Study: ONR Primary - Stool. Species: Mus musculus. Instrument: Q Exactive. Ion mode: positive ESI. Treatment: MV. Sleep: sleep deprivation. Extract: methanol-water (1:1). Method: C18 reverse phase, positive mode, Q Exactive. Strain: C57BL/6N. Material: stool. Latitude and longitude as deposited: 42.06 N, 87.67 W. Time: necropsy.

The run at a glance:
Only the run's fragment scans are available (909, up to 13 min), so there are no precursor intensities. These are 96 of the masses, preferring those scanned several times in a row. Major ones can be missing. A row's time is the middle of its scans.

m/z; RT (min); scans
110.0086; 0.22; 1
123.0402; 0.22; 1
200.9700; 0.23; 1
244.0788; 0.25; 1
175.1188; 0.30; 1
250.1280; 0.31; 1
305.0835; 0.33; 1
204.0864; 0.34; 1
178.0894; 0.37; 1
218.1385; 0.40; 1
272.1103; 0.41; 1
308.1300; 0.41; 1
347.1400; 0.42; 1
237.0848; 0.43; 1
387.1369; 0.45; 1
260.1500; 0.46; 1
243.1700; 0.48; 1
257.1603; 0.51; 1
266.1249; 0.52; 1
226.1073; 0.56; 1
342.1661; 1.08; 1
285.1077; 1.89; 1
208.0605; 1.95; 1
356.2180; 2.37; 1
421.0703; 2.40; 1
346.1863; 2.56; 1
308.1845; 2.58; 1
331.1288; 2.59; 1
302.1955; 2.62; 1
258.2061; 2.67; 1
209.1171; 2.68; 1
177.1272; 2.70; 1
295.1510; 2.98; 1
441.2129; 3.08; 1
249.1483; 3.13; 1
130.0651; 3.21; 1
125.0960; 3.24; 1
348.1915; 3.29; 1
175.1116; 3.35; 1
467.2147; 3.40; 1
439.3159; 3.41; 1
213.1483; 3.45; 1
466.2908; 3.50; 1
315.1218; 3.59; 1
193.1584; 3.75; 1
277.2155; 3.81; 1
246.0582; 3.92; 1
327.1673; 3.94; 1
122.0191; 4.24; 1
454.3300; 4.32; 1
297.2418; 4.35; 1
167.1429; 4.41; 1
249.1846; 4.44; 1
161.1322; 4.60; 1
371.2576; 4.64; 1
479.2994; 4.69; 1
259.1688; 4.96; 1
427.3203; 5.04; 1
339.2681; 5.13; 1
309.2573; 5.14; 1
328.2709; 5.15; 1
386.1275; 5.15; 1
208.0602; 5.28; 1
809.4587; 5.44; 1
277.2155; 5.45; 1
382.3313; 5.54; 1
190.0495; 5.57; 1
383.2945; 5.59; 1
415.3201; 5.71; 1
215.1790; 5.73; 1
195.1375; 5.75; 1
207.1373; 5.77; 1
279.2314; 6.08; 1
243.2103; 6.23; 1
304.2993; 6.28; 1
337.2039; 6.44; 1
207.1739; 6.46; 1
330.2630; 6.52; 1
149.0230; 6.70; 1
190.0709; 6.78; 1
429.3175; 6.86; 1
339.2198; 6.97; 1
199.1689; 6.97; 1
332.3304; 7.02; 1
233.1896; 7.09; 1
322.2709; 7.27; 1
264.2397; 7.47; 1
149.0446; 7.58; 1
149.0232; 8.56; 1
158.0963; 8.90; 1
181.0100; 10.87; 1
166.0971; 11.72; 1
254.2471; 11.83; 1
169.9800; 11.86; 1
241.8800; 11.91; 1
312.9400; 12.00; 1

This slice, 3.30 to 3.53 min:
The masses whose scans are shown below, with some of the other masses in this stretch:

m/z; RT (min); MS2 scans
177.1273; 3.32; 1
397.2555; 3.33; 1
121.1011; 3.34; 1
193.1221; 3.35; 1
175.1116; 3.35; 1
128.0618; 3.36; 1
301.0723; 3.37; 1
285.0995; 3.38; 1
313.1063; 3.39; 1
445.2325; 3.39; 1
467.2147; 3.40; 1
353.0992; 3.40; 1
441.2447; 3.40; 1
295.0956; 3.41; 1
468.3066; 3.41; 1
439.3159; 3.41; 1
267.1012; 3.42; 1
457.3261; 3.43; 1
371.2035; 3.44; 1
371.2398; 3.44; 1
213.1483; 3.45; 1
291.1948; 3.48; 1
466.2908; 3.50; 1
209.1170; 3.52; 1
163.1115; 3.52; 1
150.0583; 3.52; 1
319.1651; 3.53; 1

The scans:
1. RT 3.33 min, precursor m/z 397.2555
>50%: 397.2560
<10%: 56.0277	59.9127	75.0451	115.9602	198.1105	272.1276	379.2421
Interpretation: Best ion formula, uncertain: C20H38NaO6+. A better scan would help confirm this.

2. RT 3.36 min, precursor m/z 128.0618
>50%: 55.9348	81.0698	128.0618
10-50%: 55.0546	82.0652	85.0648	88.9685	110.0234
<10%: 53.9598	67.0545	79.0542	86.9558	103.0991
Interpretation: Small ions: 67.0545 C5H7+.

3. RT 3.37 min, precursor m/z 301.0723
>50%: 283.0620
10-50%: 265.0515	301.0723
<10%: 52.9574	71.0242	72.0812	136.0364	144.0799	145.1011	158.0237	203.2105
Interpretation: Candidate ion formulas, none certain: C16H14ClN2O2+ 0.40. Mass differences fit H2O to 283.0620, 2 H2O to 265.0515. Small ions: 144.0799 C10H10N+, 72.0812 C4H10N+.

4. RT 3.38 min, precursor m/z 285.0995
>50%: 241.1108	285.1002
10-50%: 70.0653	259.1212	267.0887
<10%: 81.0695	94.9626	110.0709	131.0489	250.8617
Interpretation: Mass differences fit H2O to 267.0887, CO2 to 241.1108. Small ions: 110.0709 C5H8N3+, 81.0695 C6H9+, 70.0653 C4H8N+.

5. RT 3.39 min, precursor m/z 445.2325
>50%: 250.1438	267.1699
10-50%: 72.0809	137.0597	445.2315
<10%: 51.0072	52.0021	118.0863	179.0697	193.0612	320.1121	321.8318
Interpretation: Tentatively JBIR-94, COc1cc(CCC(=O)NCCCCNC(=O)CCc2ccc(O)c(OC)c2)ccc1O (C24H32N2O6, [M+H]+). Estimated probability 0.69.
Fragment ions: 445.2315 = precursor; 320.1121 = C16H18NO6+ (loss of C8H15N); 267.1699 = C14H23N2O3+ (loss of C10H10O3); 250.1438 = C14H20NO3+ (loss of C10H13NO3); 179.0697 = C10H11O3+; 137.0597 = C8H9O2+; 72.0809 = C4H10N+
Ranked candidates for C24H32N2O6 [M+H]+: JBIR-94, COc1cc(CCC(=O)NCCCCNC(=O)CCc2ccc(O)c(OC)c2)ccc1O, p=0.69; something else, p=0.31

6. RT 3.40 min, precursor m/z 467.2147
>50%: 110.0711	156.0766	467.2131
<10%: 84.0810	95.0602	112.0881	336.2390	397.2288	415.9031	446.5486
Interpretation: Appears at about the same time as scan 5, and together they fit one molecule, C24H32N2O6, as [M+H]+ there and [M+Na]+ here. So this ion is probably C24H32N2NaO6+.

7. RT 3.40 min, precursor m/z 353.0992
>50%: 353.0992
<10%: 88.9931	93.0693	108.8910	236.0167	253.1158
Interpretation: Best ion formula, uncertain: C18H18NaO6+. This ion alone may not settle the call.

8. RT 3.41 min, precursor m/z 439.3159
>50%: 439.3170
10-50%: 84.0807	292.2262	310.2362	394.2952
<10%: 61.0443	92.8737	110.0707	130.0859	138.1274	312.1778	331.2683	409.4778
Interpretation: Best ion formula, uncertain: C24H43N2O5+. A better scan would help confirm this. Estimated probability 0.73.
Fragment ions: 439.3170 = precursor; 394.2952 = C23H40NO4+ (loss of CH3NO); 310.2362 = C18H32NO3+ (loss of C6H11NO2); 292.2262 = C18H30NO2+ (loss of C6H13NO3); 138.1274 = C9H16N+; 130.0859 = C6H12NO2+; 84.0807 = C5H10N+

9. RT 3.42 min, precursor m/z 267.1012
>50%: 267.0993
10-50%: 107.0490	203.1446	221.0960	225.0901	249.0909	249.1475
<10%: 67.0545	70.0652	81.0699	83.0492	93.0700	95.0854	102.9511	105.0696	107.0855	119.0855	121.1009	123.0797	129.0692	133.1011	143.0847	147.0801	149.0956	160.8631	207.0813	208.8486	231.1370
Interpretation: Mass differences fit H2O to 249.0909, C2H2O to 225.0901, CH2O2 to 221.0960. Small ions: 143.0847 C11H11+, 129.0692 C10H9+, 119.0855 C9H11+, 107.0855 C8H11+, 107.0490 C7H7O+, 105.0696 C8H9+, 95.0854 C7H11+, 93.0700 C7H9+, 83.0492 C5H7O+, 81.0699 C6H9+, 70.0652 C4H8N+, 67.0545 C5H7+.

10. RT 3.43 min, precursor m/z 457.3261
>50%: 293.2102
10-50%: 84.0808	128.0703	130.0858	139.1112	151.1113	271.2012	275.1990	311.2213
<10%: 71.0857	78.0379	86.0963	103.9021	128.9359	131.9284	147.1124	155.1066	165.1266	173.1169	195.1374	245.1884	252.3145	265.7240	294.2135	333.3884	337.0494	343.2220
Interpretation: Best ion formula, uncertain: C24H45N2O6+. A better scan would help confirm this. Estimated probability 0.79.
Fragment ions: 343.2220 = C17H31N2O5+ (loss of C7H14O); 311.2213 = C18H31O4+ (loss of C6H14N2O2); 293.2102 = C18H29O3+ (loss of C6H16N2O3); 271.2012 = C14H27N2O3+ (loss of C10H18O3); 195.1374 = C12H19O2+; 173.1169 = C9H17O3+; 165.1266 = C11H17O+; 155.1066 = C9H15O2+; 151.1113 = C10H15O+; 147.1124 = C6H15N2O2+; 139.1112 = C9H15O+; 130.0858 = C6H12NO2+; 128.0703 = C6H10NO2+; 86.0963 = C5H12N+; 84.0808 = C5H10N+; 71.0857 = C5H11+

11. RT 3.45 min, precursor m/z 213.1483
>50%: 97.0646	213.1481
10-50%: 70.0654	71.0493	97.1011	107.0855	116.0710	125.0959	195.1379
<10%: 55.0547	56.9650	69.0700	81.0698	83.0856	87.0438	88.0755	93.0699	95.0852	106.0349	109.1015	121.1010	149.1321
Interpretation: Mass differences fit H2O to 195.1379. Small ions: 149.1321 C11H17+, 125.0959 C8H13O+, 121.1010 C9H13+, 109.1015 C8H13+, 107.0855 C8H11+, 97.1011 C7H13+, 97.0646 C6H9O+, 95.0852 C7H11+, 93.0699 C7H9+, 87.0438 C4H7O2+, 83.0856 C6H11+, 81.0698 C6H9+, 71.0493 C4H7O+, 69.0700 C5H9+, 55.0547 C4H7+.

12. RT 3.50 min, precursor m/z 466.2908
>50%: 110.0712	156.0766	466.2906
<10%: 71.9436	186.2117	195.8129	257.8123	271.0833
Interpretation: Ion C24H40N3O6+, likely [M+H]+ of C24H39N3O6; structure open. Estimated probability 0.74. Likely class: Carboxylic acids and derivatives. A better scan would help confirm this.
Fragment ions: 466.2906 = precursor; 156.0766 = C6H10N3O2+; 110.0712 = C5H8N3+

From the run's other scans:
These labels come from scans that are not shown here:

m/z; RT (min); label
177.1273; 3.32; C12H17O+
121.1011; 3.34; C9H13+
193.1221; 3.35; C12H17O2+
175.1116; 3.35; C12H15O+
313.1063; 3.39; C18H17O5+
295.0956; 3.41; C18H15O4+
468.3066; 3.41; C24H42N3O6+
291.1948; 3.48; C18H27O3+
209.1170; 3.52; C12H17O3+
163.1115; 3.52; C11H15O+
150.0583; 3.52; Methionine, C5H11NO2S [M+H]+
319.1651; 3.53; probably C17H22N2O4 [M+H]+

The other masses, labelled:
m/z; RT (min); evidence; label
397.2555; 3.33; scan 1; tentatively C20H38NaO6+
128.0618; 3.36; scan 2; no label
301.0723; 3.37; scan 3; no label
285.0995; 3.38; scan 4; no label
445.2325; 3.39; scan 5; tentatively JBIR-94, C24H32N2O6 [M+H]+
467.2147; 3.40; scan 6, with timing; probably [M+Na]+ of the molecule that gives 445.2325 (tentatively JBIR-94)
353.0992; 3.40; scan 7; tentatively C18H18NaO6+
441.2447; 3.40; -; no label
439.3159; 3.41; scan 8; tentatively C24H43N2O5+
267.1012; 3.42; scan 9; no label
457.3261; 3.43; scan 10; tentatively C24H45N2O6+
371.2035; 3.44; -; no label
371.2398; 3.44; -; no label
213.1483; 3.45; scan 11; no label
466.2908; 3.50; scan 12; probably C24H39N3O6 [M+H]+

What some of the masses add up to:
- At 3.39 min, 2 masses probably come from one molecule, tentatively JBIR-94 (C24H32N2O6): 445.2325 [M+H]+ and 467.2147 [M+Na]+.